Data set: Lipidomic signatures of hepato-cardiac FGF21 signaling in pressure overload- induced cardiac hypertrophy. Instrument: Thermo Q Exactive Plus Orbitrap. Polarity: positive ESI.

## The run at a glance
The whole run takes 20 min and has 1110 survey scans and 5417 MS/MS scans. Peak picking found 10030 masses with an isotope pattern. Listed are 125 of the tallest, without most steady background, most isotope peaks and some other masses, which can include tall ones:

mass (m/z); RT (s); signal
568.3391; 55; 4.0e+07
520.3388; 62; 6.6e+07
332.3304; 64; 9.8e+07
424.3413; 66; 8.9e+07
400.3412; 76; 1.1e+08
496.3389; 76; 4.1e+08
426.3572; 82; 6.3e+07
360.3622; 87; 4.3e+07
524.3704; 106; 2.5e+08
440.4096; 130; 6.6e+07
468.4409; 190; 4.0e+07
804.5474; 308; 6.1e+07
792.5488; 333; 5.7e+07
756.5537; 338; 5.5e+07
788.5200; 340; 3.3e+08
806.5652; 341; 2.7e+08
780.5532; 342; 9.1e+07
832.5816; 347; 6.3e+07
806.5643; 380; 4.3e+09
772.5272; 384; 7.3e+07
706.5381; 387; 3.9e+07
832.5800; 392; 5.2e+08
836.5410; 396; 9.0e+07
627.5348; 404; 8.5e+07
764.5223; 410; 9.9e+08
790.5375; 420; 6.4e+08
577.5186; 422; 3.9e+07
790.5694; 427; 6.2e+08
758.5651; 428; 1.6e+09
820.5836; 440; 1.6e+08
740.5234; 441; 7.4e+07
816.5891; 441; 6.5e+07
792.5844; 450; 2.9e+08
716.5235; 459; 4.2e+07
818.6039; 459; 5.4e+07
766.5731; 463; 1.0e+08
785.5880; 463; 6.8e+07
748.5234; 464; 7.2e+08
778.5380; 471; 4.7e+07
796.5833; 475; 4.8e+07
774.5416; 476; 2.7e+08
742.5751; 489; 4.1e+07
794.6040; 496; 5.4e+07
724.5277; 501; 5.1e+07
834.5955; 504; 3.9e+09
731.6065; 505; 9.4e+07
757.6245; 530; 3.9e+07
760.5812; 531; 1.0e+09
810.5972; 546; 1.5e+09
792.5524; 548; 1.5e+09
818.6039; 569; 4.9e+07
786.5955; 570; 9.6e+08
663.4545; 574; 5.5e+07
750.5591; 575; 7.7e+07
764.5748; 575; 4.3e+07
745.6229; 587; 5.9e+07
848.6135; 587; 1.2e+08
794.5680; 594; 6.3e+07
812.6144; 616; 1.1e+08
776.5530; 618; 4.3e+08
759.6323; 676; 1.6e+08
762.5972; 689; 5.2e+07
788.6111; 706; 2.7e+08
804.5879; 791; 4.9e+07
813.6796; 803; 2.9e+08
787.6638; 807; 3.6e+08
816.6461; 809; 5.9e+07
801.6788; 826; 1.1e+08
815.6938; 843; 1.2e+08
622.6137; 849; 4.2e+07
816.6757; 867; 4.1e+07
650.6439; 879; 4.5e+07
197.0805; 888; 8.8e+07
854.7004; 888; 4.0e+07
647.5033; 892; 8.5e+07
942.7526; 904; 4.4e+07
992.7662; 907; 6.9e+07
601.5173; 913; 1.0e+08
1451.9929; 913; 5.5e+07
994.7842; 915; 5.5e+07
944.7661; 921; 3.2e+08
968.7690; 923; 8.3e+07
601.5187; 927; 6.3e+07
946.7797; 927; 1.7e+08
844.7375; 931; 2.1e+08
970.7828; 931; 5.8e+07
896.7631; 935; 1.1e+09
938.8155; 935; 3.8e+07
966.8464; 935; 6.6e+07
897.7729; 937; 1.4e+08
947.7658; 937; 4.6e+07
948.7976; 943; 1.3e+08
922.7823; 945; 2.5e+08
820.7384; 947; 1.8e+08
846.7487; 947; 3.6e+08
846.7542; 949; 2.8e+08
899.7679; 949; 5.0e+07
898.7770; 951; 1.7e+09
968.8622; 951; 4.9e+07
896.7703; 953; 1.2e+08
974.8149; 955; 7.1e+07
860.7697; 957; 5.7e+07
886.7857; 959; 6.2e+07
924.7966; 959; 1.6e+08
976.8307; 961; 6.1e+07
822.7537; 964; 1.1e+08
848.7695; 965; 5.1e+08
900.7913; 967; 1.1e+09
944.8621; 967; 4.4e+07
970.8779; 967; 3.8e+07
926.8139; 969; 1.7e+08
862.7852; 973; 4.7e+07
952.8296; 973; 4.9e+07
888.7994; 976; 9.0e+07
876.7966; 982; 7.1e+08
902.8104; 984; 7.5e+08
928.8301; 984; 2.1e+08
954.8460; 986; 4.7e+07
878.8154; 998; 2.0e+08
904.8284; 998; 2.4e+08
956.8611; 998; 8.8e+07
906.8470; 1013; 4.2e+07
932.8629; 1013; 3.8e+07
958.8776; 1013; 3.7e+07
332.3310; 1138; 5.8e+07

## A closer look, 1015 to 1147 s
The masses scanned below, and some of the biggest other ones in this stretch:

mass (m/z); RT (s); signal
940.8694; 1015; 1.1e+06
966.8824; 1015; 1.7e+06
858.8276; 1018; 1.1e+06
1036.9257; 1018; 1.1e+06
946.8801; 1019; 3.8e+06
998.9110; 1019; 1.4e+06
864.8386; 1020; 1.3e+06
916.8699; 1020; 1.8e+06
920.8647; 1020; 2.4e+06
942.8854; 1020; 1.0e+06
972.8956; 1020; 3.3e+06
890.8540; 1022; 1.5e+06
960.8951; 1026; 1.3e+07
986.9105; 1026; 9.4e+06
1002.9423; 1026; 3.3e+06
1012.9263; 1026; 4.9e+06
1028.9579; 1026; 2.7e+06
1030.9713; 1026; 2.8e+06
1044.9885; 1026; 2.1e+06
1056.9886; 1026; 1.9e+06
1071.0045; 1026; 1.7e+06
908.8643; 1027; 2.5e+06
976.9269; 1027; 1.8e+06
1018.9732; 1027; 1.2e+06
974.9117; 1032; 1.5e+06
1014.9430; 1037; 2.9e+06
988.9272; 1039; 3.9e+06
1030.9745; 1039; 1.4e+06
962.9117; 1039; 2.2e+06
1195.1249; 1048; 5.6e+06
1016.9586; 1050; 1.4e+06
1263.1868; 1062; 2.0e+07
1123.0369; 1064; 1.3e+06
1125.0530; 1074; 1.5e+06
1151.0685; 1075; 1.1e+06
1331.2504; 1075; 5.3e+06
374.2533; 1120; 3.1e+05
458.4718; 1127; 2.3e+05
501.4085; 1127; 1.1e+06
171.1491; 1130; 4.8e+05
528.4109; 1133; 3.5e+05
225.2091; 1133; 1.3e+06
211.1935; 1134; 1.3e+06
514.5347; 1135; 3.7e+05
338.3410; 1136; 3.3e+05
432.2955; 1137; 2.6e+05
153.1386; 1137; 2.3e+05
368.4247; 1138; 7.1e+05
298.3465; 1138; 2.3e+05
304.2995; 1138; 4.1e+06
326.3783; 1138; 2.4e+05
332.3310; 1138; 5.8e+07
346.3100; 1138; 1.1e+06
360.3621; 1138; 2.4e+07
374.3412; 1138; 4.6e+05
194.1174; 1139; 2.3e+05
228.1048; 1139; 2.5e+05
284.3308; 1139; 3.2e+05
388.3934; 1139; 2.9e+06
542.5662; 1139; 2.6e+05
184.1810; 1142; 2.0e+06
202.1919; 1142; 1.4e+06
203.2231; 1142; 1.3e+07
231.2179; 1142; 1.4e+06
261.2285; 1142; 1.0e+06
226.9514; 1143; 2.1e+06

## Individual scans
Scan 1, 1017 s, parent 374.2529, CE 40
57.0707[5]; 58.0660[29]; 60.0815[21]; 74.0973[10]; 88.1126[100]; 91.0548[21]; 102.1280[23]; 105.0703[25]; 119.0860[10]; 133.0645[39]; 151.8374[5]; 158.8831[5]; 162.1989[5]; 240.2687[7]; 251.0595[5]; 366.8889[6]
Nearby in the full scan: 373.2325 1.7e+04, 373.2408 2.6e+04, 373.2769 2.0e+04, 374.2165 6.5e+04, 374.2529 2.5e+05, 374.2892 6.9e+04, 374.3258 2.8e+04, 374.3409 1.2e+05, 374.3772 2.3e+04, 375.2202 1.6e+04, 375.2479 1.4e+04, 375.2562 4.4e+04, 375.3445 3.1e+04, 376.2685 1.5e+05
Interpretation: Ion formula probably C19H36NO6+. The spectrum may be mixed.
Annotated peaks: m/z 240.2687 C16H34N+ (C3H2O6 lost); m/z 133.0645 C9H9O+; m/z 119.0860 C9H11+; m/z 105.0703 C8H9+; m/z 102.1280 C6H16N+; m/z 91.0548 C7H7+; m/z 88.1126 C5H14N+; m/z 74.0973 C4H12N+; m/z 60.0815 C3H10N+; m/z 58.0660 C3H8N+; m/z 57.0707 C4H9+

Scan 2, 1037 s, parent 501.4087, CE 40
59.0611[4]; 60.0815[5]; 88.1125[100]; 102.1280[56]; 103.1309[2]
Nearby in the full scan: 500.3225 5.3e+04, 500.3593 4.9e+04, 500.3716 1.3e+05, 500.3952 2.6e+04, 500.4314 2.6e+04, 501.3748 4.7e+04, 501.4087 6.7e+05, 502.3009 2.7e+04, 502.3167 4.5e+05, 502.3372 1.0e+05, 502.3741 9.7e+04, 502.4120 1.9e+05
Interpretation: Ion formula probably C24H57N2O8+. This ion alone may not settle the call.
Annotated peaks: m/z 102.1280 C6H16N+; m/z 88.1125 C5H14N+; m/z 60.0815 C3H10N+; m/z 59.0611 C2H7N2+

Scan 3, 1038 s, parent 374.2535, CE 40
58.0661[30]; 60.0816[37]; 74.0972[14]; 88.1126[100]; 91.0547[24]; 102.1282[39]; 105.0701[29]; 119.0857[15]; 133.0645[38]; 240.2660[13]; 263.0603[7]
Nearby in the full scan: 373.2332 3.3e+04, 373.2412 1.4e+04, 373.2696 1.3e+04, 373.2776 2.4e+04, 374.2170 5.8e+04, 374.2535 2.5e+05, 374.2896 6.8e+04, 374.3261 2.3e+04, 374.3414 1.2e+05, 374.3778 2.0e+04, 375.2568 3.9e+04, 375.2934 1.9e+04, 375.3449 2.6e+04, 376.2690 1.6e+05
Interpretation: Ion formula probably C19H36NO6+. The spectrum may be mixed.
Annotated peaks: m/z 133.0645 C9H9O+; m/z 119.0857 C9H11+; m/z 105.0701 C8H9+; m/z 102.1282 C6H16N+; m/z 91.0547 C7H7+; m/z 88.1126 C5H14N+; m/z 74.0972 C4H12N+; m/z 60.0816 C3H10N+; m/z 58.0661 C3H8N+

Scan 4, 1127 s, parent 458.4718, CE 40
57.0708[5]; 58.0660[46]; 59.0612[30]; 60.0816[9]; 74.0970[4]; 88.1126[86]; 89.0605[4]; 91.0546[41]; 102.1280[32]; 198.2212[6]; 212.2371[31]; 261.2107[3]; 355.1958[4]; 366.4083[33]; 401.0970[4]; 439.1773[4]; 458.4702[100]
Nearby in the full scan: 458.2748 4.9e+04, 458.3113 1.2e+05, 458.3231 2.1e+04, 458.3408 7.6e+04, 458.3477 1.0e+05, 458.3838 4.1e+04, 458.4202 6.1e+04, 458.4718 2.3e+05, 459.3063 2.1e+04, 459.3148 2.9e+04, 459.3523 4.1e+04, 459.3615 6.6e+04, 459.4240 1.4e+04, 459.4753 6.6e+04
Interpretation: Likely formula C32H60N ([M]+, ion C32H60N+). Class: Benzene and substituted derivatives.
Annotated peaks: m/z 458.4702 C32H60N+ (precursor); m/z 366.4083 C25H52N+ (C7H8 lost); m/z 212.2371 C14H30N+; m/z 198.2212 C13H28N+; m/z 102.1280 C6H16N+; m/z 91.0546 C7H7+; m/z 88.1126 C5H14N+; m/z 74.0970 C4H12N+; m/z 60.0816 C3H10N+; m/z 58.0660 C3H8N+; m/z 57.0708 C4H9+

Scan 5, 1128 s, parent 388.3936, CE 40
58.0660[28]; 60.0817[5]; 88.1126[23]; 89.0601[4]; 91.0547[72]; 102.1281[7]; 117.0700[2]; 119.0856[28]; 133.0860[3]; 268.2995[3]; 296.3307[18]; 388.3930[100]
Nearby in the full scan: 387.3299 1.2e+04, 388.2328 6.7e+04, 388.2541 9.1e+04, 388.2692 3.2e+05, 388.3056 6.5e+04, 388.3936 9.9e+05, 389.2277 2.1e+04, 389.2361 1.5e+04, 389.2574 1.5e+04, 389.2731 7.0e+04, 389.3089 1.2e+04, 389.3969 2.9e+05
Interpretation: Composition C27H50N+; not identified further. Class: Benzene and substituted derivatives.
Annotated peaks: m/z 388.3930 C27H50N+ (precursor); m/z 296.3307 C20H42N+ (C7H8 lost); m/z 268.2995 C18H38N+ (C9H12 lost); m/z 119.0856 C9H11+; m/z 102.1281 C6H16N+; m/z 91.0547 C7H7+; m/z 88.1126 C5H14N+; m/z 60.0817 C3H10N+; m/z 58.0660 C3H8N+

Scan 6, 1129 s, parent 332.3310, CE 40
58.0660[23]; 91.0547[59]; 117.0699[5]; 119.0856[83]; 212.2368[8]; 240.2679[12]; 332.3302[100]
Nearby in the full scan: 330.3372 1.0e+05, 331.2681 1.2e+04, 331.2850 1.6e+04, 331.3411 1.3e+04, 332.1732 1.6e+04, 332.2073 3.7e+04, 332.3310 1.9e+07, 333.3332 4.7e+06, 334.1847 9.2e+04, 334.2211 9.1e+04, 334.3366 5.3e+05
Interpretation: Ion formula probably C23H42N+.
Ranked candidates for C23H42N [M]+: dodecyl-[(4-ethylphenyl)methyl]-dimethylazanium, CCCCCCCCCCCC[N+](C)(C)Cc1ccc(CC)cc1 0.27; Benzyl-dimethyl-tetradecylammonium, CCCCCCCCCCCCCC[N+](C)(C)Cc1ccccc1 0.08; dodecyl-dimethyl-(1-phenylpropan-2-yl)azanium, CCCCCCCCCCCC[N+](C)(C)C(C)Cc1ccccc1 0.06; none of these 0.59
Annotated peaks: m/z 332.3302 C23H42N+ (precursor); m/z 240.2679 C16H34N+ (C7H8 lost); m/z 212.2368 C14H30N+ (C9H12 lost); m/z 119.0856 C9H11+; m/z 117.0699 C9H9+; m/z 91.0547 C7H7+; m/z 58.0660 C3H8N+

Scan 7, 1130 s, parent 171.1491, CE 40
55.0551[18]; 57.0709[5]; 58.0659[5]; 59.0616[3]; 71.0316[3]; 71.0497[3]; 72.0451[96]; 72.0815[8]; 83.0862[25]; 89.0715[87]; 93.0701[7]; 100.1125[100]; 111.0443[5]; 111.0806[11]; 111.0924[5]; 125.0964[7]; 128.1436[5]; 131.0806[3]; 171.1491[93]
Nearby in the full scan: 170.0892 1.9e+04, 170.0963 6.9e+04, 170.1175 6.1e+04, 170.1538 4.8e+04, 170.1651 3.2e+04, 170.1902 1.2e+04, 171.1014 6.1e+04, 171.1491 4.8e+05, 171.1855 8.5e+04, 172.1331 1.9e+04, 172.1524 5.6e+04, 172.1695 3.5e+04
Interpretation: Likely formula C9H18N2O ([M+H]+, ion C9H19N2O+).
Annotated peaks: m/z 171.1491 C9H19N2O+ (precursor); m/z 128.1436 C8H18N+ (HNCO lost); m/z 125.0964 C8H13O+ (CH6N2 lost); m/z 111.0924 C6H11N2+ (C3H8O lost); m/z 111.0806 C7H11O+ (C2H8N2 lost); m/z 100.1125 C6H14N+ (C3H5NO lost); m/z 93.0701 C7H9+; m/z 89.0715 C3H9N2O+ (C6H10 lost); m/z 83.0862 C6H11+ (C3H8N2O lost); m/z 72.0815 C4H10N+ (C5H9NO lost); m/z 72.0451 C3H6NO+ (C6H13N lost); m/z 58.0659 C3H8N+ (C6H11NO lost); m/z 57.0709 C4H9+ (C5H10N2O lost); m/z 55.0551 C4H7+ (C5H12N2O lost)

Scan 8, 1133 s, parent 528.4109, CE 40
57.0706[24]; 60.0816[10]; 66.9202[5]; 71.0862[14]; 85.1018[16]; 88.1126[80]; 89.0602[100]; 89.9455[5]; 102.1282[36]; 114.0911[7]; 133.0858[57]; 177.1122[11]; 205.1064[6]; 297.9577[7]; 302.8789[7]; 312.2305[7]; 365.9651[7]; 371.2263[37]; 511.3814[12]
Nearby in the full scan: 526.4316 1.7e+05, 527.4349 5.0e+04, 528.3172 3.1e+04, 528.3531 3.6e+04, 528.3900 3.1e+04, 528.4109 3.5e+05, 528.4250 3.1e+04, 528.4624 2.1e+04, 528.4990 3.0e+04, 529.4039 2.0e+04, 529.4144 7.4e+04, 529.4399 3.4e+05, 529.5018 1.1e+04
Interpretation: Composition C26H58NO9+; not identified further. Class: Organooxygen compounds.
Annotated peaks: m/z 205.1064 C9H17O5+; m/z 177.1122 C8H17O4+; m/z 133.0858 C6H13O3+; m/z 89.0602 C4H9O2+; m/z 85.1018 C6H13+; m/z 71.0862 C5H11+; m/z 57.0706 C4H9+

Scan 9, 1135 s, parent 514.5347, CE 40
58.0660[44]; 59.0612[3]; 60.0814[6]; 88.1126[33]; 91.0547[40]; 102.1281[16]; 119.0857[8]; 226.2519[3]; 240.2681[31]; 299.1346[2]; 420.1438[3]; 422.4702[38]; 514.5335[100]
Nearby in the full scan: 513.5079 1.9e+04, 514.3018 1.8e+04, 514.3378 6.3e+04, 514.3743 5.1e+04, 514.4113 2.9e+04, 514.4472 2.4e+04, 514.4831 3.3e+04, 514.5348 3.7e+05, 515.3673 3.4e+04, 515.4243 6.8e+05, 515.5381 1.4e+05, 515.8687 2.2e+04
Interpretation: Likely formula C36H68N ([M]+, ion C36H68N+). Class: Benzene and substituted derivatives.
Annotated peaks: m/z 514.5335 C36H68N+ (precursor); m/z 240.2681 C16H34N+; m/z 119.0857 C9H11+; m/z 102.1281 C6H16N+; m/z 91.0547 C7H7+; m/z 88.1126 C5H14N+; m/z 60.0814 C3H10N+; m/z 58.0660 C3H8N+

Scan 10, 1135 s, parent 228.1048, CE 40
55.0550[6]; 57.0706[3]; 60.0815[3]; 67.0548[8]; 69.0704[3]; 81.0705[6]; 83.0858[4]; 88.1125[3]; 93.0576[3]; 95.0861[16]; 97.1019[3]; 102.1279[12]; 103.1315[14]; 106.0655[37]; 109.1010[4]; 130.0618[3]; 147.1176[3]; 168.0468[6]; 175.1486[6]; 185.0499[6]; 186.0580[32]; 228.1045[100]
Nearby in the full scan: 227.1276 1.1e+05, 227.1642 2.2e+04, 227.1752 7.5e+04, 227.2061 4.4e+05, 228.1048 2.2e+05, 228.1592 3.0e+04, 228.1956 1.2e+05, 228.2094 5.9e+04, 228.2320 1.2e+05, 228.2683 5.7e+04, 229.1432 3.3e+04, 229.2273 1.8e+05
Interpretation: Ion formula probably C11H18NO2S+. The call may need more than this one scan. The spectrum may be mixed.
Annotated peaks: m/z 228.1045 C11H18NO2S+ (precursor); m/z 186.0580 C8H12NO2S+ (C3H6 lost); m/z 185.0499 C8H11NO2S+•; m/z 147.1176 C11H15+ (H3NO2S lost); m/z 109.1010 C8H13+ (C3H5NO2S lost); m/z 106.0655 C7H8N+ (C4H10O2S lost); m/z 97.1019 C7H13+ (C4H5NO2S lost); m/z 95.0861 C7H11+ (C4H7NO2S lost); m/z 88.1125 C5H14N+ (C6H4O2S lost); m/z 83.0858 C6H11+ (C5H7NO2S lost); m/z 81.0705 C6H9+ (C5H9NO2S lost); m/z 69.0704 C5H9+ (C6H9NO2S lost); m/z 67.0548 C5H7+ (C6H11NO2S lost); m/z 60.0815 C3H10N+ (C8H8O2S lost); m/z 57.0706 C4H9+ (C7H9NO2S lost); m/z 55.0550 C4H7+ (C7H11NO2S lost)

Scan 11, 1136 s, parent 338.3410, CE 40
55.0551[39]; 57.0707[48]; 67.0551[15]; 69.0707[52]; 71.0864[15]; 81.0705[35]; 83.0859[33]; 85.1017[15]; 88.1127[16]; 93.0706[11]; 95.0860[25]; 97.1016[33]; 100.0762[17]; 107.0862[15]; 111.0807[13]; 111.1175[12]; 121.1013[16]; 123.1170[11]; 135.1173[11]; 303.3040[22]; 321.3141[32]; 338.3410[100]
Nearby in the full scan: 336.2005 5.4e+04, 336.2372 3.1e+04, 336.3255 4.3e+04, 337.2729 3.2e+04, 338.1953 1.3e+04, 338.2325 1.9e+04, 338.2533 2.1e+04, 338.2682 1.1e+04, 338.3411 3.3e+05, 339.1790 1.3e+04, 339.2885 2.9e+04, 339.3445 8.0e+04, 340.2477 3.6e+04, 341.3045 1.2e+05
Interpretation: Lipid FA 22:1 amide (C22H43NO, [M+H]+); chains and positions are not fixed.
Annotated peaks: m/z 338.3410 C22H44NO+ (precursor); m/z 303.3040 C22H39+ (H2O + NH3 lost); m/z 135.1173 C10H15+; m/z 123.1170 C9H15+; m/z 121.1013 C9H13+; m/z 111.1175 C8H15+; m/z 111.0807 C7H11O+; m/z 107.0862 C8H11+; m/z 100.0762 C5H10NO+; m/z 97.1016 C7H13+; m/z 95.0860 C7H11+; m/z 93.0706 C7H9+; m/z 88.1127 C5H14N+; m/z 85.1017 C6H13+; m/z 83.0859 C6H11+; m/z 81.0705 C6H9+; m/z 71.0864 C5H11+; m/z 69.0707 C5H9+; m/z 67.0551 C5H7+; m/z 57.0707 C4H9+; m/z 55.0551 C4H7+

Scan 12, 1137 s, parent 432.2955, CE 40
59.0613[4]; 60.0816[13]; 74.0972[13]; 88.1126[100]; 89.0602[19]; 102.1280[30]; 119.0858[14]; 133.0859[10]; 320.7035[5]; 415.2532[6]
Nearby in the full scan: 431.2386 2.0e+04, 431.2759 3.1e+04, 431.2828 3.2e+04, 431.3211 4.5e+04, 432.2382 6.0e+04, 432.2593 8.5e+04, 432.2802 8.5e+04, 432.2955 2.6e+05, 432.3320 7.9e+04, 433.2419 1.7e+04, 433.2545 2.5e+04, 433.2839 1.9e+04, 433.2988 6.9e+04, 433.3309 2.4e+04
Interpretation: Candidate ion formulas, none certain: C22H42NO7+, score 0.74. If C22H42NO7+: fragment formulas: 133.0859 C6H13O3+, 119.0858 C9H11+, 102.1280 C6H16N+, 89.0602 C4H9O2+, 88.1126 C5H14N+, 74.0972 C4H12N+, 60.0816 C3H10N+. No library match. The spectrum may be mixed.

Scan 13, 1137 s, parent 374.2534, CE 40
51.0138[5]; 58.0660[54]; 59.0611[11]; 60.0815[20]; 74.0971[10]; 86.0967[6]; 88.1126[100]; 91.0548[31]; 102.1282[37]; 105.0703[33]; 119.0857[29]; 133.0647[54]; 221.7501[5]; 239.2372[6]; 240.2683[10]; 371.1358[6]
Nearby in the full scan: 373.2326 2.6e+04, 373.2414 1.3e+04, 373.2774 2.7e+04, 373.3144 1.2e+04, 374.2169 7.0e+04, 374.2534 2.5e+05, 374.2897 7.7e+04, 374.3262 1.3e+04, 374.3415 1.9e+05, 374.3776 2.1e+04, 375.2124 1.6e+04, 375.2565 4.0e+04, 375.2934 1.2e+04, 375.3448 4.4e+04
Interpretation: Ion formula probably C19H36NO6+. The spectrum may be mixed.
Annotated peaks: m/z 240.2683 C16H34N+ (C3H2O6 lost); m/z 239.2372 C16H31O+ (C3H5NO5 lost); m/z 133.0647 C9H9O+; m/z 119.0857 C9H11+; m/z 105.0703 C8H9+; m/z 102.1282 C6H16N+; m/z 91.0548 C7H7+; m/z 88.1126 C5H14N+; m/z 86.0967 C5H12N+; m/z 74.0971 C4H12N+; m/z 60.0815 C3H10N+; m/z 58.0660 C3H8N+

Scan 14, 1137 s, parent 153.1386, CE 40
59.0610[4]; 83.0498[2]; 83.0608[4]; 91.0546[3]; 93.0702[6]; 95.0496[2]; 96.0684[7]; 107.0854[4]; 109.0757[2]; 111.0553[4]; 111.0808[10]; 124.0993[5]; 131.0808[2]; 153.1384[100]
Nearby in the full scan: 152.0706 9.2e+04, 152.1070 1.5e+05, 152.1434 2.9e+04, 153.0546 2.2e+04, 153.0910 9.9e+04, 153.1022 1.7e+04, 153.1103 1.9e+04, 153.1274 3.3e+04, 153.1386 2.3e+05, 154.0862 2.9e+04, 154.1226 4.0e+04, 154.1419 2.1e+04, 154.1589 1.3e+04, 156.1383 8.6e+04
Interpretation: Ion formula probably C9H17N2+.
Annotated peaks: m/z 153.1384 C9H17N2+ (precursor); m/z 109.0757 C6H9N2+ (C3H8 lost); m/z 107.0854 C8H11+ (CH6N2 lost); m/z 93.0702 C7H9+ (C2H8N2 lost); m/z 83.0608 C4H7N2+ (C5H10 lost); m/z 59.0610 C2H7N2+ (C7H10 lost)

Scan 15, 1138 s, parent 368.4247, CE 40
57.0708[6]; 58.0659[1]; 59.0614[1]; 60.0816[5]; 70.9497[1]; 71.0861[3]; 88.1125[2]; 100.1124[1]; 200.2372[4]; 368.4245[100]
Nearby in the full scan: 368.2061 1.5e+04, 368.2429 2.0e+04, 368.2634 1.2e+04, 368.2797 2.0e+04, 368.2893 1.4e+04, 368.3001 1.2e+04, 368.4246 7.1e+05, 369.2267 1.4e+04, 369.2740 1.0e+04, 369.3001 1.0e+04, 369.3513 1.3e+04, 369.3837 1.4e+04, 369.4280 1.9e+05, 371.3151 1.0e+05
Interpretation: Composition C25H54N+; not identified further. Class: Organonitrogen compounds.
Annotated peaks: m/z 368.4245 C25H54N+ (precursor); m/z 200.2372 C13H30N+ (C12H24 lost); m/z 100.1124 C6H14N+; m/z 88.1125 C5H14N+; m/z 71.0861 C5H11+; m/z 60.0816 C3H10N+; m/z 58.0659 C3H8N+; m/z 57.0708 C4H9+

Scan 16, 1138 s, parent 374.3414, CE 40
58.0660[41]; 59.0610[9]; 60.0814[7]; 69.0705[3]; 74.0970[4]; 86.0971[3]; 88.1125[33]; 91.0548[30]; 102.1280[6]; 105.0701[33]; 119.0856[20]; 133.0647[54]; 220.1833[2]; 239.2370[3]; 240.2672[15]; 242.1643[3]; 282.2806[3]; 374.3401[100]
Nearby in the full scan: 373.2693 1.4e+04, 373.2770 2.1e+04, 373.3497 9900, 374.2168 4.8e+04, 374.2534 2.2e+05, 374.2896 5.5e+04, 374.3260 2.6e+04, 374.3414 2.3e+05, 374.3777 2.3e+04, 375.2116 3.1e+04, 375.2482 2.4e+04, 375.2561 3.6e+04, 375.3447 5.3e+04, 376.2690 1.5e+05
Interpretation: Candidate ion formulas, none certain: C25H44NO+, score 0.94. Top candidate: [M+H]+ of C25H43NO. If C25H44NO+: assigned ions: 282.2806 C18H36NO+, 239.2370 C16H31O+, 133.0647 C9H9O+, 119.0856 C9H11+, 105.0701 C8H9+, 102.1280 C6H16N+, 91.0548 C7H7+, 88.1125 C5H14N+, 86.0971 C5H12N+, 74.0970 C4H12N+, 69.0705 C5H9+, 60.0814 C3H10N+, 58.0660 C3H8N+. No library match. The spectrum may be mixed.

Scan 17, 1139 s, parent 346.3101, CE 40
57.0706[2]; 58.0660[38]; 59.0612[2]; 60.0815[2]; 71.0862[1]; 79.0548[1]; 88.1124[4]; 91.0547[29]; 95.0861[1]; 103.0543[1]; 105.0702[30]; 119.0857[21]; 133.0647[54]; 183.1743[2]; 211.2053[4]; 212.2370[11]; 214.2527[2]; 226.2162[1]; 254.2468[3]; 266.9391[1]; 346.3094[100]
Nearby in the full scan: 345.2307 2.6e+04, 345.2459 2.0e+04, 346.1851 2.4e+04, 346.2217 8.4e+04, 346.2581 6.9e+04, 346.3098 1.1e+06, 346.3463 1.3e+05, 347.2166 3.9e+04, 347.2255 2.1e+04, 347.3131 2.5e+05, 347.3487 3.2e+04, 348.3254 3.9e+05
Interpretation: Likely formula C23H40NO ([M]+, ion C23H40NO+). Class: Benzene and substituted derivatives.
Ranked candidates for C23H40NO [M]+: CCCCCCCCCCCC[N+](C)(C)Cc1ccc(C(C)=O)cc1 (in silico) 0.20; dodecyl-dimethyl-[(2R)-1-oxo-1-phenylpropan-2-yl]azanium, CCCCCCCCCCCC[N+](C)(C)C(C)C(=O)c1ccccc1 0.03; none of these 0.77
Annotated peaks: m/z 346.3094 C23H40NO+ (precursor); m/z 214.2527 C14H32N+ (C9H8O lost); m/z 212.2370 C14H30N+ (C9H10O lost); m/z 211.2053 C14H27O+ (C9H13N lost); m/z 133.0647 C9H9O+; m/z 119.0857 C9H11+; m/z 105.0702 C8H9+; m/z 91.0547 C7H7+; m/z 88.1124 C5H14N+; m/z 58.0660 C3H8N+

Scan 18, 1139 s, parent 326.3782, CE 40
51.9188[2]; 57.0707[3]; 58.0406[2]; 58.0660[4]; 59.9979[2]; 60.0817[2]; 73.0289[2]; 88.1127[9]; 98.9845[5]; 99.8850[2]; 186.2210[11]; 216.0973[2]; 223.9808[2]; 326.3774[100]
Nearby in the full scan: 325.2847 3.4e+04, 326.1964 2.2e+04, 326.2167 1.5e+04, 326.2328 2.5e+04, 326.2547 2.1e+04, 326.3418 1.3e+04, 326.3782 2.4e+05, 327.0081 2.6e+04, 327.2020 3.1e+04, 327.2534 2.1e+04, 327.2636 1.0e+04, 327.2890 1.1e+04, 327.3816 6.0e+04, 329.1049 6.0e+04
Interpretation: Likely Didecyl-dimethylammonium, CCCCCCCCCC[N+](C)(C)CCCCCCCCCC or a close isomer (C22H48N, [M]+). Class: Organonitrogen compounds.
Annotated peaks: m/z 326.3774 C22H48N+ (precursor); m/z 186.2210 C12H28N+ (C10H20 lost); m/z 88.1127 C5H14N+; m/z 60.0817 C3H10N+; m/z 58.0660 C3H8N+; m/z 57.0707 C4H9+

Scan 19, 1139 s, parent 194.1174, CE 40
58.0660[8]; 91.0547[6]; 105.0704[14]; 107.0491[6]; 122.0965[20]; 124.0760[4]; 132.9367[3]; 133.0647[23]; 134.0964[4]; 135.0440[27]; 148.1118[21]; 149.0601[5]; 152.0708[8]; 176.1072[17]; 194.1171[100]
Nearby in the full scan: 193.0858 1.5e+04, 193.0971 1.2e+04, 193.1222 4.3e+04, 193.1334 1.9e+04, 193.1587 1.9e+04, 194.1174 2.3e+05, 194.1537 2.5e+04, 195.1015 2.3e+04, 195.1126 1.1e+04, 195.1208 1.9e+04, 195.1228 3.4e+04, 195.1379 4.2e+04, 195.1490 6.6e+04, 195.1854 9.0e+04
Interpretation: Likely formula C11H15NO2 ([M+H]+, ion C11H16NO2+).
Annotated peaks: m/z 194.1171 C11H16NO2+ (precursor); m/z 176.1072 C11H14NO+ (H2O lost); m/z 152.0708 C8H10NO2+ (C3H6 lost); m/z 149.0601 C9H9O2+ (C2H7N lost); m/z 148.1118 C10H14N+ (CH2O2 lost); m/z 135.0440 C8H7O2+ (C3H9N lost); m/z 134.0964 C9H12N+ (C2H4O2 lost); m/z 133.0647 C9H9O+ (C2H7NO lost); m/z 124.0760 C7H10NO+ (C4H6O lost); m/z 122.0965 C8H12N+ (C3H4O2 lost); m/z 107.0491 C7H7O+ (C4H9NO lost); m/z 105.0704 C8H9+ (C3H7NO2 lost); m/z 91.0547 C7H7+ (C4H9NO2 lost); m/z 58.0660 C3H8N+ (C8H8O2 lost)

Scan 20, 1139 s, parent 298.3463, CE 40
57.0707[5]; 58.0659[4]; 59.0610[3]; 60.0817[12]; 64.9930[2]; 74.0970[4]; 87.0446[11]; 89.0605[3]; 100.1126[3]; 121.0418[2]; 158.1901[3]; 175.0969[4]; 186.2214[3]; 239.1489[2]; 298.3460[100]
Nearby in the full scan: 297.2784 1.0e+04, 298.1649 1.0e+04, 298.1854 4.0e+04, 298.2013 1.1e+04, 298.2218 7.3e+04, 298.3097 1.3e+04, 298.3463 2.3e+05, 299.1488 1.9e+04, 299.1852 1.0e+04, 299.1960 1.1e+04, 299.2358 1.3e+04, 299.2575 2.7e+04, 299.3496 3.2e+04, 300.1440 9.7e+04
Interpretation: Composition C20H44N+; not identified further. Class: Organonitrogen compounds.
Ranked candidates for C20H44N [M]+: heptadecyl(trimethyl)azanium, CCCCCCCCCCCCCCCCC[N+](C)(C)C 0.19; none of these 0.81
Annotated peaks: m/z 298.3460 C20H44N+ (precursor); m/z 186.2214 C12H28N+ (C8H16 lost); m/z 158.1901 C10H24N+ (C10H20 lost); m/z 100.1126 C6H14N+ (C14H30 lost); m/z 74.0970 C4H12N+; m/z 60.0817 C3H10N+; m/z 58.0659 C3H8N+; m/z 57.0707 C4H9+

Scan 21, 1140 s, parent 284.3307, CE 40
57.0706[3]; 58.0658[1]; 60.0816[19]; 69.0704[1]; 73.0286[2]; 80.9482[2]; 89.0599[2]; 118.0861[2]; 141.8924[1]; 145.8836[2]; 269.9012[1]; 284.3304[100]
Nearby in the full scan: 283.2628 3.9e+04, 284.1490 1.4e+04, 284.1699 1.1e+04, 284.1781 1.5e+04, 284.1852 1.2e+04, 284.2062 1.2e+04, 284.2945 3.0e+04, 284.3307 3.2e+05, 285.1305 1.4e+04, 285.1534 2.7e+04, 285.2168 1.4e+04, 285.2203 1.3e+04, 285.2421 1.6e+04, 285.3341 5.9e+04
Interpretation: Composition C19H42N+; not identified further. Class: Organonitrogen compounds. A better scan would help confirm this.
Annotated peaks: m/z 284.3304 C19H42N+ (precursor); m/z 69.0704 C5H9+; m/z 60.0816 C3H10N+; m/z 58.0658 C3H8N+; m/z 57.0706 C4H9+

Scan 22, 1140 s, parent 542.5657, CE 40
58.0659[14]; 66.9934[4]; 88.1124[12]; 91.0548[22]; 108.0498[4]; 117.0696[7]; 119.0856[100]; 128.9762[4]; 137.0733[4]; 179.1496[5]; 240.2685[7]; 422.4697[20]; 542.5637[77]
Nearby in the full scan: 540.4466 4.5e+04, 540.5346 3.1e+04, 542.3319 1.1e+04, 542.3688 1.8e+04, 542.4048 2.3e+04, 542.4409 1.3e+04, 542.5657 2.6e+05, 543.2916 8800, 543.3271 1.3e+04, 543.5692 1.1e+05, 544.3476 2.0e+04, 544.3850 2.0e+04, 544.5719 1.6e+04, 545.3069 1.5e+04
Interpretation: Ion formula probably C38H72N+. Class: Benzene and substituted derivatives.
Annotated peaks: m/z 542.5637 C38H72N+ (precursor); m/z 240.2685 C16H34N+; m/z 119.0856 C9H11+; m/z 117.0696 C9H9+; m/z 91.0548 C7H7+; m/z 88.1124 C5H14N+; m/z 58.0659 C3H8N+

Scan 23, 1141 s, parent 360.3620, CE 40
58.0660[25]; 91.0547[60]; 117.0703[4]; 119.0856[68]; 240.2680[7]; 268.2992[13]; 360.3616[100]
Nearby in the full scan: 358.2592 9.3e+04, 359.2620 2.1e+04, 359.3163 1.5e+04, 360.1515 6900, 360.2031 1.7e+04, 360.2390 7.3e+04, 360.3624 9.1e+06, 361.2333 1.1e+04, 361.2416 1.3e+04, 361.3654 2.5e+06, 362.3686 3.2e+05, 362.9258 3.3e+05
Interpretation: Likely formula C25H46N ([M]+, ion C25H46N+). Class: Benzene and substituted derivatives.
Ranked candidates for C25H46N [M]+: (4-ethylphenyl)methyl-dimethyl-tetradecylazanium, CCCCCCCCCCCCCC[N+](C)(C)Cc1ccc(CC)cc1 0.49; Cetalkonium, CCCCCCCCCCCCCCCC[N+](C)(C)Cc1ccccc1 0.13; none of these 0.38
Annotated peaks: m/z 360.3616 C25H46N+ (precursor); m/z 268.2992 C18H38N+ (C7H8 lost); m/z 240.2680 C16H34N+ (C9H12 lost); m/z 119.0856 C9H11+; m/z 117.0703 C9H9+; m/z 91.0547 C7H7+; m/z 58.0660 C3H8N+

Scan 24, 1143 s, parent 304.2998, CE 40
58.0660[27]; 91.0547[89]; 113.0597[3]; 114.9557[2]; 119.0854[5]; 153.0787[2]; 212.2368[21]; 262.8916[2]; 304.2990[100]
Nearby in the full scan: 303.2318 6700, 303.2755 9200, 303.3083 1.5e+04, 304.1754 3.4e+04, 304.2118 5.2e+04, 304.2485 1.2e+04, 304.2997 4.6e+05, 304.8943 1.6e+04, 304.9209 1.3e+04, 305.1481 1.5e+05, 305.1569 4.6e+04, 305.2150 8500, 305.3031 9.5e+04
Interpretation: Benzododecinium, CCCCCCCCCCCC[N+](C)(C)Cc1ccccc1 or a close isomer (C21H38N, [M]+). Class: Benzene and substituted derivatives.
Annotated peaks: m/z 304.2990 C21H38N+ (precursor); m/z 212.2368 C14H30N+ (C7H8 lost); m/z 119.0854 C9H11+ (C12H27N lost); m/z 91.0547 C7H7+; m/z 58.0660 C3H8N+

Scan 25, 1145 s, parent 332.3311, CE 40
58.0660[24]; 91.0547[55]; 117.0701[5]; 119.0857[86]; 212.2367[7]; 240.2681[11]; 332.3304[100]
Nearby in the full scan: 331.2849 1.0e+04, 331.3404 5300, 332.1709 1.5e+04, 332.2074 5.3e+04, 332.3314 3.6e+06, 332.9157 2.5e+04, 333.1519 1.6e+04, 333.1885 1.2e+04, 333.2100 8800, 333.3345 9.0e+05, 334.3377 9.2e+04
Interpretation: Ion formula probably C23H42N+.
Annotated peaks: m/z 332.3304 C23H42N+ (precursor); m/z 240.2681 C16H34N+ (C7H8 lost); m/z 212.2367 C14H30N+ (C9H12 lost); m/z 119.0857 C9H11+; m/z 117.0701 C9H9+; m/z 91.0547 C7H7+; m/z 58.0660 C3H8N+

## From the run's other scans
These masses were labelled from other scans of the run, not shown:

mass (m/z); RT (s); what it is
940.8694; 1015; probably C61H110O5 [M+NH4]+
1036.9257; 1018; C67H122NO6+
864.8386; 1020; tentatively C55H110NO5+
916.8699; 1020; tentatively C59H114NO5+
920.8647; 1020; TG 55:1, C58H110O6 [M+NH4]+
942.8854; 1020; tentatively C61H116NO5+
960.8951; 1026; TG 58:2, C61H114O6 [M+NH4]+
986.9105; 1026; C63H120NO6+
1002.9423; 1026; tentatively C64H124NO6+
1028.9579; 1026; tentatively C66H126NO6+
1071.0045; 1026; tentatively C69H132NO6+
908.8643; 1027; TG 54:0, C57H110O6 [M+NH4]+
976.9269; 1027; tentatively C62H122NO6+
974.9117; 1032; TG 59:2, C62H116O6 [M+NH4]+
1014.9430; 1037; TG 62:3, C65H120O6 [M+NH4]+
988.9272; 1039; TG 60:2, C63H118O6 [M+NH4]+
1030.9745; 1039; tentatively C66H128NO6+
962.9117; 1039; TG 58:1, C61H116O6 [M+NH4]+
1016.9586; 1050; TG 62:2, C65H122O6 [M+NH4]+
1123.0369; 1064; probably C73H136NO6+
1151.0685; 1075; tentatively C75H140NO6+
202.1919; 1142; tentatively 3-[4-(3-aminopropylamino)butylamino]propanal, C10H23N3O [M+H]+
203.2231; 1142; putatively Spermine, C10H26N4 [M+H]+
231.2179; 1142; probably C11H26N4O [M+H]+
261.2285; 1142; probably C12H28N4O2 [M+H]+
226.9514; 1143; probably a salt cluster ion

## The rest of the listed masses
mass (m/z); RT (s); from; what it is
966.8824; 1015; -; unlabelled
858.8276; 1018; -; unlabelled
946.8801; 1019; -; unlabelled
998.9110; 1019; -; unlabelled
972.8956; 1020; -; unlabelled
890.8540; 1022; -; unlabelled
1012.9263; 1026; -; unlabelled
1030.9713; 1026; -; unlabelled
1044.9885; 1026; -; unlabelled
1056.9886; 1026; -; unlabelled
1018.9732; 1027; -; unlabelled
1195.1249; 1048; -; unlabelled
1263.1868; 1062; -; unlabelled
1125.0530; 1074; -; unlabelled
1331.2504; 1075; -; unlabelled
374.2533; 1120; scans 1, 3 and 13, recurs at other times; tentatively C19H36NO6+ (the spectrum may be mixed) (perhaps background, or a peak's tail)
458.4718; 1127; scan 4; probably C32H60N [M]+
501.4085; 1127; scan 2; tentatively C24H57N2O8+
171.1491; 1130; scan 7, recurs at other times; probably C9H18N2O [M+H]+ (perhaps background, or a peak's tail)
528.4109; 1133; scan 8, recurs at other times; C26H58NO9+ (perhaps background, or a peak's tail)
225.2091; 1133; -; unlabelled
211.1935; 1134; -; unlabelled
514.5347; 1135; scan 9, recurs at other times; probably C36H68N [M]+ (perhaps background, or a peak's tail)
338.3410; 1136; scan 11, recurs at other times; FA 22:1 amide, C22H43NO [M+H]+, usually a lab contaminant (perhaps background, or a peak's tail)
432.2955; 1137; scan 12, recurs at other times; unlabelled (perhaps background, or a peak's tail)
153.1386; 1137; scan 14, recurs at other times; tentatively C9H17N2+ (perhaps background, or a peak's tail)
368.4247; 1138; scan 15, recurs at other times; C25H54N+ (perhaps background, or a peak's tail)
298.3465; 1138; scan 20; C20H44N+
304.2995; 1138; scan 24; Benzododecinium or an isomer, C21H38N [M]+, usually a lab contaminant
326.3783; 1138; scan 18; likely Didecyl-dimethylammonium or an isomer, C22H48N [M]+, usually a lab contaminant
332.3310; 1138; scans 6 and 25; tentatively C23H42N+
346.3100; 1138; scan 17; probably C23H40NO [M]+
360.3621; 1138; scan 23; probably C25H46N [M]+
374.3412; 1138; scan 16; unlabelled
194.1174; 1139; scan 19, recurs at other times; probably C11H15NO2 [M+H]+ (perhaps background, or a peak's tail)
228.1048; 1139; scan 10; tentatively C11H18NO2S+ (the spectrum may be mixed)
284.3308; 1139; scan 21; probably C19H42N+
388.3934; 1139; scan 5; C27H50N+
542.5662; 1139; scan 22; tentatively C38H72N+
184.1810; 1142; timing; probably [M+H-H2O]+ of the molecule that gives 202.1919 (tentatively 3-[4-(3-aminopropylamino)butylamino]propanal)

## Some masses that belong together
- At 1142 s, 2 masses probably come from one molecule, tentatively 3-[4-(3-aminopropylamino)butylamino]propanal (C10H23N3O): 202.1919 [M+H]+ and 184.1810 [M+H-H2O]+.